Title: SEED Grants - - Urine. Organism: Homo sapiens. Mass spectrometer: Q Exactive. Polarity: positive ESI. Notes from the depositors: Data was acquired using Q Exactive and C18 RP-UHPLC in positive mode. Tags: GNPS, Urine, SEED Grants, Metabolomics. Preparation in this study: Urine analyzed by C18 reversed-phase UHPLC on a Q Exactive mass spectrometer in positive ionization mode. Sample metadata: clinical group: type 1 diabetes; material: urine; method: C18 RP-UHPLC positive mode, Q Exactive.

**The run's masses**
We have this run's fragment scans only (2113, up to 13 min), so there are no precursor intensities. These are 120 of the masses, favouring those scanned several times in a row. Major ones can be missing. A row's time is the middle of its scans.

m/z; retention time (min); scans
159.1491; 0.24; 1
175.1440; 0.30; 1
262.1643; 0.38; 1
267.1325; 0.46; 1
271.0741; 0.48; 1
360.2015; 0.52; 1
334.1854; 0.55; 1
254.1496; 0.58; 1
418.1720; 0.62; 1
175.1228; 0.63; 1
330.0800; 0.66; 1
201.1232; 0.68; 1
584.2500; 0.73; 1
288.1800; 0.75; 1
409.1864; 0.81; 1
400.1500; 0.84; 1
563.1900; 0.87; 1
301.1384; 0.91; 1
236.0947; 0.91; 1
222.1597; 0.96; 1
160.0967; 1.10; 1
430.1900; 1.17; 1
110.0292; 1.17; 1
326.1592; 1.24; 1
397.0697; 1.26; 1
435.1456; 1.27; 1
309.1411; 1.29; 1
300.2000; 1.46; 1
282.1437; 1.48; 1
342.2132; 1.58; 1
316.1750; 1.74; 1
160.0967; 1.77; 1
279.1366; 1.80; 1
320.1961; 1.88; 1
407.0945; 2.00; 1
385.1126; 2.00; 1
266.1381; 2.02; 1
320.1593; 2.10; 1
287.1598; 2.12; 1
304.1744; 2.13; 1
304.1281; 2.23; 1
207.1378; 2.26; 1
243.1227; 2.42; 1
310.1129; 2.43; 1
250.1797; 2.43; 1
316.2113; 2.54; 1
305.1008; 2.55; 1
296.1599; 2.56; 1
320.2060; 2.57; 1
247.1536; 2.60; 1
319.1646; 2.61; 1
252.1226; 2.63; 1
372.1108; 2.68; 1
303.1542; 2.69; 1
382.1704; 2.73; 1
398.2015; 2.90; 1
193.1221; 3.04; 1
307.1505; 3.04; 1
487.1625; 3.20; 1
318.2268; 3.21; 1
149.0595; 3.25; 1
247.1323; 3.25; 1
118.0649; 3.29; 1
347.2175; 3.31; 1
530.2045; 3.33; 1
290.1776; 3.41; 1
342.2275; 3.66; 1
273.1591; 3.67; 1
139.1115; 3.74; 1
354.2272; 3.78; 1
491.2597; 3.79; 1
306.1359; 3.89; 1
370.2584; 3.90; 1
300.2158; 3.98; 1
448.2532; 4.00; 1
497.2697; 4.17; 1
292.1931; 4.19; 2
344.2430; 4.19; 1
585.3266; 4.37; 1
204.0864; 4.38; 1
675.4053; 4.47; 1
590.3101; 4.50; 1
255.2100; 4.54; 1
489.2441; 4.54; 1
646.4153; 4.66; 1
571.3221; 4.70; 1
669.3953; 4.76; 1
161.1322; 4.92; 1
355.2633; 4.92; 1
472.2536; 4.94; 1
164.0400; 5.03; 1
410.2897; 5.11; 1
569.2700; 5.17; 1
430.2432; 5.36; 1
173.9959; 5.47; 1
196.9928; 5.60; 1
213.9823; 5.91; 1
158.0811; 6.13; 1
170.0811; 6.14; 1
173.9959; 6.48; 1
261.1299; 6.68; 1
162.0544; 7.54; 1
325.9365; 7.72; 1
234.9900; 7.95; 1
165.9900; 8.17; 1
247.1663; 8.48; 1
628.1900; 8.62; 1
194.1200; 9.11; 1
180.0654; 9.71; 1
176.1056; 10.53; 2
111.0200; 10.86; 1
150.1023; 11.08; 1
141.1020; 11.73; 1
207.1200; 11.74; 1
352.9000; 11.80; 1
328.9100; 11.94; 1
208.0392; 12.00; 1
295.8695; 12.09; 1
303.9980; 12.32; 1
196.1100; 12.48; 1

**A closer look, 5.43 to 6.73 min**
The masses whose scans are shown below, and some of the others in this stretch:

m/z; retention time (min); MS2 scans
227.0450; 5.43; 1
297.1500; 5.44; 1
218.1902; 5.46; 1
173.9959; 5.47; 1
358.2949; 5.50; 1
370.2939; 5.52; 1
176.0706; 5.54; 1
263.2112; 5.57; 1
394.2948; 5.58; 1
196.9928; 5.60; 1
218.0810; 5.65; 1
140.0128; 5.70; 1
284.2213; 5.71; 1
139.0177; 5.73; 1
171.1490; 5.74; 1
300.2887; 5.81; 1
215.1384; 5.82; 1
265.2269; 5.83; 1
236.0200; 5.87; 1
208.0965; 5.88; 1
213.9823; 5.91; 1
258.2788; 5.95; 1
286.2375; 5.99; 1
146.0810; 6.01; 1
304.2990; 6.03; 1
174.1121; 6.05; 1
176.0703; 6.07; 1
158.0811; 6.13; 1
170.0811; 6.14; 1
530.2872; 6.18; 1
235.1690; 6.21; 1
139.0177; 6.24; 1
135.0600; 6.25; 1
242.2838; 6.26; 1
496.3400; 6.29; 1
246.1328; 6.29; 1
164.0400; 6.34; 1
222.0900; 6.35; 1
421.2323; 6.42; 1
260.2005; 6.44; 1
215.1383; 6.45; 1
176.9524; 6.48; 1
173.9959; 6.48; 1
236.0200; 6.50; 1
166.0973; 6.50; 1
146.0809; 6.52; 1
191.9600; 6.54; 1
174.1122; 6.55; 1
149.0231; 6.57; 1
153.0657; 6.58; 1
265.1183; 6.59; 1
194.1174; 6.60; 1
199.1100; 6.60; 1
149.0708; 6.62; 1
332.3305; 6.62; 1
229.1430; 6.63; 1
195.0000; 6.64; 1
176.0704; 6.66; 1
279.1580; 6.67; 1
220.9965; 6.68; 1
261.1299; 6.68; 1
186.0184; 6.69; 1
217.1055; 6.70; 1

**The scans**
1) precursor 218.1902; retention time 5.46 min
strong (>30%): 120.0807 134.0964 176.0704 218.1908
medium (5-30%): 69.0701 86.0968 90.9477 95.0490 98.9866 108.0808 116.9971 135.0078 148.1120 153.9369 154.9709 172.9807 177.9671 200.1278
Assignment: C15H24N+; most likely C15H23N as [M+H]+. No structure assigned.
Annotated peaks: 218.1908 = C15H24N+ precursor; 148.1120 = C10H14N+ loss of C5H10; 134.0964 = C9H12N+ loss of C6H12; 120.0807 = C8H10N+ loss of C7H14; 108.0808 = C7H10N+ loss of C8H14; 86.0968 = C5H12N+ loss of C10H12; 69.0701 = C5H9+ loss of C10H15N

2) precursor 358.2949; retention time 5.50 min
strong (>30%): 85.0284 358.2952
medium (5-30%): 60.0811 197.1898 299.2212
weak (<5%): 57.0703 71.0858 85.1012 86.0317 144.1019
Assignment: Level 3: CAR 13:0 | C20H39NO4 | [M+H]+.
Annotated peaks: 358.2952 = C20H40NO4+ precursor; 299.2212 = C17H31O4+ loss of C3H9N; 197.1898 = C13H25O+ loss of C7H15NO3; 85.0284 = C4H5O2+; 60.0811 = C3H10N+

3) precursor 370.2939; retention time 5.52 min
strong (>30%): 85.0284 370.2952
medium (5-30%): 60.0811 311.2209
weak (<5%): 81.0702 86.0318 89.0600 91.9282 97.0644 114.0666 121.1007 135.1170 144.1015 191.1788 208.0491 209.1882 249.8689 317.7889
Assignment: acylcarnitine; CAR 14:1; C21H39NO4; [M+H]+.
Annotated peaks: 370.2952 = C21H40NO4+ precursor; 311.2209 = C18H31O4+ loss of C3H9N; 85.0284 = C4H5O2+; 60.0811 = C3H10N+

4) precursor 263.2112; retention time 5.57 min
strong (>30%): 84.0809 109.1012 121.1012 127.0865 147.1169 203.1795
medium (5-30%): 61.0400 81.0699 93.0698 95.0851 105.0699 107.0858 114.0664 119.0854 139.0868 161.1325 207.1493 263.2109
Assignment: Composition C16H27N2O+; not identified further.
Annotated peaks: 263.2109 = C16H27N2O+ precursor; 207.1493 = C12H19N2O+ loss of C4H8; 203.1795 = C15H23+ loss of CH4N2O; 161.1325 = C12H17+ loss of C4H10N2O; 147.1169 = C11H15+ loss of C5H12N2O; 139.0868 = C7H11N2O+ loss of C9H16; 127.0865 = C6H11N2O+ loss of C10H16; 121.1012 = C9H13+ loss of C7H14N2O; 119.0854 = C9H11+ loss of C7H16N2O; 109.1012 = C8H13+ loss of C8H14N2O; 107.0858 = C8H11+ loss of C8H16N2O; 105.0699 = C8H9+ loss of C8H18N2O; 95.0851 = C7H11+ loss of C9H16N2O; 93.0698 = C7H9+ loss of C9H18N2O; 84.0809 = C5H10N+ loss of C11H17NO; 81.0699 = C6H9+ loss of C10H18N2O

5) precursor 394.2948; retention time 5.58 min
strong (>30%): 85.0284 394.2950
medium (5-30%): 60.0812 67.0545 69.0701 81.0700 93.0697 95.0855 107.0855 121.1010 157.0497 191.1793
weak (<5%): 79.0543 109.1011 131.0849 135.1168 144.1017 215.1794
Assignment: Composition C23H40NO4+; not identified further. Likely class: Fatty Acyls.
Annotated peaks: 394.2950 = C23H40NO4+ precursor; 215.1794 = C16H23+ loss of C7H17NO4; 191.1793 = C14H23+; 157.0497 = C7H9O4+; 144.1017 = C7H14NO2+; 135.1168 = C10H15+; 121.1010 = C9H13+; 109.1011 = C8H13+; 107.0855 = C8H11+; 95.0855 = C7H11+; 93.0697 = C7H9+; 85.0284 = C4H5O2+; 81.0700 = C6H9+; 79.0543 = C6H7+; 69.0701 = C5H9+; 67.0545 = C5H7+; 60.0812 = C3H10N+

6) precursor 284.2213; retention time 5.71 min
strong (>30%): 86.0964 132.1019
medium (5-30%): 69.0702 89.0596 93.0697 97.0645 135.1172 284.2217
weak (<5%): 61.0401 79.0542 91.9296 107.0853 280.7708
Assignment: C16H30NO3+; most likely C16H29NO3 as [M+H]+. No structure assigned. Likely class: Carboxylic acids and derivatives.
Annotated peaks: 284.2217 = C16H30NO3+ precursor; 135.1172 = C10H15+ loss of C6H15NO3; 132.1019 = C6H14NO2+ loss of C10H16O; 107.0853 = C8H11+ loss of C8H19NO3; 97.0645 = C6H9O+ loss of C10H21NO2; 93.0697 = C7H9+ loss of C9H21NO3; 86.0964 = C5H12N+ loss of C11H18O3; 79.0542 = C6H7+; 69.0702 = C5H9+

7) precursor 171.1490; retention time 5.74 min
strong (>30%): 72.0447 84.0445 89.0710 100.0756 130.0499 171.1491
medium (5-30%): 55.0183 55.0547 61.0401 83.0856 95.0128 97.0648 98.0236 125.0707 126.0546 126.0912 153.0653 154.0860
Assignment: C9H19N2O+; most likely C9H18N2O as [M+H]+. No structure assigned.
Annotated peaks: 171.1491 = C9H19N2O+ precursor; 126.0912 = C7H12NO+ loss of C2H7N; 100.0756 = C5H10NO+ loss of C4H9N; 97.0648 = C6H9O+ loss of C3H10N2; 89.0710 = C3H9N2O+ loss of C6H10; 84.0445 = C4H6NO+ loss of C5H13N; 83.0856 = C6H11+ loss of C3H8N2O; 72.0447 = C3H6NO+ loss of C6H13N; 55.0547 = C4H7+ loss of C5H12N2O; 55.0183 = C3H3O+ loss of C6H16N2
Ranked candidates for C9H18N2O [M+H]+: 3-Cyclohexyl-1,1-dimethylurea, CN(C)C(=O)NC1CCCCC1: 12%; something else: 88%

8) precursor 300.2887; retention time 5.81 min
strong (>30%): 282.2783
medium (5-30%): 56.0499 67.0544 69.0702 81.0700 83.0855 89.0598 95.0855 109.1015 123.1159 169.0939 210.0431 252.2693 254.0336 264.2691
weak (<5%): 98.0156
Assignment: C18H38NO2+; most likely C18H37NO2 as [M+H]+. No structure assigned. Likely class: Organooxygen compounds.
Annotated peaks: 282.2783 = C18H36NO+ loss of H2O; 264.2691 = C18H34N+ loss of 2 H2O; 252.2693 = C17H34N+ loss of CH4O2; 123.1159 = C9H15+; 109.1015 = C8H13+; 95.0855 = C7H11+; 83.0855 = C6H11+; 81.0700 = C6H9+; 69.0702 = C5H9+; 67.0544 = C5H7+; 56.0499 = C3H6N+
Ranked candidates for C18H37NO2 [M+H]+: 6-dodecyl-2-(hydroxymethyl)piperidin-3-ol, CCCCCCCCCCCCC1CCC(O)C(CO)N1: 8%; 1-[(2S,3R)-3-(hydroxymethyl)aziridin-2-yl]pentadecan-1-ol, CCCCCCCCCCCCCCC(O)C1NC1CO: 4%; 5-hydroxy,3E-sphingosine, CCCCCCCCCCCCCC(O)C=CC(N)CO: 3%; something else: 85%

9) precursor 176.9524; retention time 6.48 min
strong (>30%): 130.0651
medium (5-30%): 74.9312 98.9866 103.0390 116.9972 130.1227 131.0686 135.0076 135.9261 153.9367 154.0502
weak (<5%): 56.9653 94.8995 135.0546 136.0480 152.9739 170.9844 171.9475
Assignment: No annotation.

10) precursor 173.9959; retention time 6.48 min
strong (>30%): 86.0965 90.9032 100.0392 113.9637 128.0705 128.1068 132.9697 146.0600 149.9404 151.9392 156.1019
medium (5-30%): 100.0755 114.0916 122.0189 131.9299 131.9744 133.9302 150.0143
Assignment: Not annotated.

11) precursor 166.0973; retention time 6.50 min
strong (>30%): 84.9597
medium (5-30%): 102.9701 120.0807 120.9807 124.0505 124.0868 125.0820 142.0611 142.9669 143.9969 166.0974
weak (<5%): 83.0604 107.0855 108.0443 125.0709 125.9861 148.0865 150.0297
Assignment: Tentative composition C8H12N3O+. This scan alone may not settle the call. Much of the strong signal is not assigned to this ion.

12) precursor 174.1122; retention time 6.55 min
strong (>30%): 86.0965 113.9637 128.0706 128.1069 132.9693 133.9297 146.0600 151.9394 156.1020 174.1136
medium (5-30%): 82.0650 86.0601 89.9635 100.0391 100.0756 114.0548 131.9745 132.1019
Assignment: C8H16NO3+; most likely C8H15NO3 as [M+H]+. No structure assigned.
Annotated peaks: 174.1136 = C8H16NO3+ precursor; 156.1020 = C8H14NO2+ loss of H2O; 132.1019 = C6H14NO2+ loss of C2H2O; 128.1069 = C7H14NO+ loss of CH2O2; 128.0706 = C6H10NO2+ loss of C2H6O; 114.0548 = C5H8NO2+ loss of C3H8O; 100.0756 = C5H10NO+ loss of C3H6O2; 100.0391 = C4H6NO2+ loss of C4H10O; 86.0965 = C5H12N+ loss of C3H4O3; 86.0601 = C4H8NO+ loss of C4H8O2; 82.0650 = C5H8N+ loss of C3H8O3
Ranked candidates for C8H15NO3 [M+H]+: N-acetyl-l-leucine, CC(=O)NC(CC(C)C)C(=O)O: 16%; N-Acetyl-allo-isoleucine, CCC(C)C(NC(C)=O)C(=O)O: 4%; N-acetyl-d-norleucine, CCCCC(NC(C)=O)C(=O)O: 4%; something else: 76%

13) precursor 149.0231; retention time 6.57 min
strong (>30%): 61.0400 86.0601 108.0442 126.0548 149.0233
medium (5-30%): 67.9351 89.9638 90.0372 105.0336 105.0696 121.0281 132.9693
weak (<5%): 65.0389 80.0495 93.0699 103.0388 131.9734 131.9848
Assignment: Tentative composition C8H5O3+. This scan alone may not settle the call.

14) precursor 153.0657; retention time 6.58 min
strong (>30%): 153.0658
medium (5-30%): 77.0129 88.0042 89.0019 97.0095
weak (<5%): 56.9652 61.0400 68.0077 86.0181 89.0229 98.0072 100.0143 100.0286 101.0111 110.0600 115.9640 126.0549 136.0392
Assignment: Likely N1-Methyl-2-pyridone-5-carboxamide, Cn1cc(C(N)=O)ccc1=O (C7H8N2O2, [M+H]+).

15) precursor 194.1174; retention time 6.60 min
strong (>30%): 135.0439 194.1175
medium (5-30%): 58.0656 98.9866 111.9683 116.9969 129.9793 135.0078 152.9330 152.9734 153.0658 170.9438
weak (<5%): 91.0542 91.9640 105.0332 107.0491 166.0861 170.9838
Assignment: Composition C11H16NO2+; not identified further.

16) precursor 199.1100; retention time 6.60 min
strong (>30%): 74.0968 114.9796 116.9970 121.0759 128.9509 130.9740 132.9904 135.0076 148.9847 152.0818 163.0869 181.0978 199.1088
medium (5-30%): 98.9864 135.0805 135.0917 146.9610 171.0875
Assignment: Small ions: 135.0805 C9H11O+, 74.0968 C4H12N+.

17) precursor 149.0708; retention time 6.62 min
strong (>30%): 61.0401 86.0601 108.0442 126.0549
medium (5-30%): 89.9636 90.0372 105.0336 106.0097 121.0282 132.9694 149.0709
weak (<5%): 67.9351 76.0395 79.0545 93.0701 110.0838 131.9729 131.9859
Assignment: Tentative composition C8H9N2O+.

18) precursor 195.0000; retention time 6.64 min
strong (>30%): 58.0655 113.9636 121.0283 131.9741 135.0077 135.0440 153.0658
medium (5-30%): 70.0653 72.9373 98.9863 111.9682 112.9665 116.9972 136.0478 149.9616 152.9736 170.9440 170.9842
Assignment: Not annotated.

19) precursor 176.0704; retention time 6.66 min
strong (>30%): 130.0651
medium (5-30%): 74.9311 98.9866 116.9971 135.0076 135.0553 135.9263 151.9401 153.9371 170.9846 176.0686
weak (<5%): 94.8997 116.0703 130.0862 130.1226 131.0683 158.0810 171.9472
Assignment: Likely Indole-3-acetic acid, O=C(O)Cc1c[nH]c2ccccc12 (C10H9NO2, [M+H]+). Likely class: Indoles and derivatives.
Annotated peaks: 176.0686 = C10H10NO2+ precursor; 130.0651 = C9H8N+ indolylmethyl (quinolinium)
Ranked candidates for C10H9NO2 [M+H]+: Indole-3-acetic acid, O=C(O)Cc1c[nH]c2ccccc12: 77%; something else: 23%

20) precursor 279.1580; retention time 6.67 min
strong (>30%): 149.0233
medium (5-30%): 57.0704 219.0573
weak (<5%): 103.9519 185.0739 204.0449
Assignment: Likely Dibutyl phthalate, CCCCOC(=O)c1ccccc1C(=O)OCCCC or a close isomer (C16H22O4, [M+H]+). Likely class: Benzene and substituted derivatives.
Annotated peaks: 149.0233 = C8H5O3+ loss of C8H18O; 57.0704 = C4H9+

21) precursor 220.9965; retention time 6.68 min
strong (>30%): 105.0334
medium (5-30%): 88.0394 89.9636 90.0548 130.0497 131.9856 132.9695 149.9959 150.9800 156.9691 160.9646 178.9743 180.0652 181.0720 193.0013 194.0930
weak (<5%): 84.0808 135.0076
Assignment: Small ions: 88.0394 C3H6NO2+.

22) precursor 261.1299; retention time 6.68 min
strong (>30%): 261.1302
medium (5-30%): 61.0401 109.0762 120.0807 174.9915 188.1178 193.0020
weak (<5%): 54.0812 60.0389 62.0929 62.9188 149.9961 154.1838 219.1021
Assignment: No confident match or formula.

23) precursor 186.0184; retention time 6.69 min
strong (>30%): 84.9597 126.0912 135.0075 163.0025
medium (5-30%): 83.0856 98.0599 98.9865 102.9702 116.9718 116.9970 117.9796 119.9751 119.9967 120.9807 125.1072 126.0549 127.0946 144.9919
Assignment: Likely inorganic or metal-containing ion. This scan alone may not settle the call.

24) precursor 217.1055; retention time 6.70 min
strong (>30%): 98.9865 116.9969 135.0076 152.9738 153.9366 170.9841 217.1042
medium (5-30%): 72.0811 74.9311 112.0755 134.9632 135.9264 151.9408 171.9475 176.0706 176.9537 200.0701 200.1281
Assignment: Likely inorganic or metal-containing ion. This scan alone may not settle the call.

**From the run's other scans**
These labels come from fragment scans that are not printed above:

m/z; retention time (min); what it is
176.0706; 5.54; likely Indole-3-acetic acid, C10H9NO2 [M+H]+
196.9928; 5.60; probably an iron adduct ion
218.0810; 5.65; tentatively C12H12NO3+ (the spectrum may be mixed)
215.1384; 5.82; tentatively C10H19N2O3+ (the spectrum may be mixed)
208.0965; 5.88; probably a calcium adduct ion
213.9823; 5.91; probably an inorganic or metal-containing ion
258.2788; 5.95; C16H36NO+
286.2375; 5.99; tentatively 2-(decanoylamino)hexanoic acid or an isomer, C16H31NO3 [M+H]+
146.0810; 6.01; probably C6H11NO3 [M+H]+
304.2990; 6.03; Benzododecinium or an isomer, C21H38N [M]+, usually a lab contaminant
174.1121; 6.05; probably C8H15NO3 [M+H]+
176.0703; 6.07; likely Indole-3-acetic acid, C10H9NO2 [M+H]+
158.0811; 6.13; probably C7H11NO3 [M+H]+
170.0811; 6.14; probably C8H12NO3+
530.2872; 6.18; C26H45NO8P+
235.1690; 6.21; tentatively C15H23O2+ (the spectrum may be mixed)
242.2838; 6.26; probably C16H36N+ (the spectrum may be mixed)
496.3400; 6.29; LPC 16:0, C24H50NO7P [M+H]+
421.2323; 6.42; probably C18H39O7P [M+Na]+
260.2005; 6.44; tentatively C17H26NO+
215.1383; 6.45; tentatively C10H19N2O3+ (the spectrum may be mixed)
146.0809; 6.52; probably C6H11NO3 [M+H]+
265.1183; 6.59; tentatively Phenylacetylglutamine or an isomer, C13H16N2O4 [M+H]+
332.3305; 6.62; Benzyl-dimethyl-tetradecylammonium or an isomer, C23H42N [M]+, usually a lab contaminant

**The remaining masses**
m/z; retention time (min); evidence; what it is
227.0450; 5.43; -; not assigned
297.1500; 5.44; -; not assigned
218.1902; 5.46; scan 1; probably C15H23N [M+H]+
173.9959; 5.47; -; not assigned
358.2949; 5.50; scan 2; CAR 13:0, C20H39NO4 [M+H]+
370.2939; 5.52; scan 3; CAR 14:1, C21H39NO4 [M+H]+
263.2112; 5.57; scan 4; C16H27N2O+
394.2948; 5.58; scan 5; C23H40NO4+
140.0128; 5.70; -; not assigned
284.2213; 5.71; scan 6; probably C16H29NO3 [M+H]+
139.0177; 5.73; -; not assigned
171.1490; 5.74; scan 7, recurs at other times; probably C9H18N2O [M+H]+ (perhaps background, or a peak's tail)
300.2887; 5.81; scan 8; probably C18H37NO2 [M+H]+
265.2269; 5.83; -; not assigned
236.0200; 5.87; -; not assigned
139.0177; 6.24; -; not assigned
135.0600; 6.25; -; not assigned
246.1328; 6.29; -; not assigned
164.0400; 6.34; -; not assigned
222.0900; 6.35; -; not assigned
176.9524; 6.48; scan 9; not assigned
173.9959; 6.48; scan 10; not assigned
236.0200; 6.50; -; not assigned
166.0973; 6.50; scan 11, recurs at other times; tentatively C8H12N3O+ (the spectrum may be mixed) (perhaps background, or a peak's tail)
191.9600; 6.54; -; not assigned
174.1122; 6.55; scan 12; probably C8H15NO3 [M+H]+
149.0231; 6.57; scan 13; tentatively C8H5O3+
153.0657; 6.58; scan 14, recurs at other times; likely N1-Methyl-2-pyridone-5-carboxamide, C7H8N2O2 [M+H]+ (perhaps background, or a peak's tail)
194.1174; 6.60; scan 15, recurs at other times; probably C11H16NO2+ (perhaps background, or a peak's tail)
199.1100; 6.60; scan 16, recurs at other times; not assigned (perhaps background, or a peak's tail)
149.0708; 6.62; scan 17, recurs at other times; tentatively C8H9N2O+ (perhaps background, or a peak's tail)
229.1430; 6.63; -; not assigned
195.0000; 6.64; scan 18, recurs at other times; not assigned (perhaps background, or a peak's tail)
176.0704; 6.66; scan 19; likely Indole-3-acetic acid, C10H9NO2 [M+H]+
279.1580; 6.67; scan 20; likely Dibutyl phthalate or an isomer, C16H22O4 [M+H]+, usually a lab contaminant
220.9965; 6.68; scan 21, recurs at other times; not assigned (perhaps background, or a peak's tail)
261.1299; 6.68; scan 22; not assigned
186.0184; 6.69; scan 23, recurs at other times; probably an inorganic or metal-containing ion (perhaps background, or a peak's tail)
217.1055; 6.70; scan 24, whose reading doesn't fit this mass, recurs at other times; not assigned (perhaps background, or a peak's tail)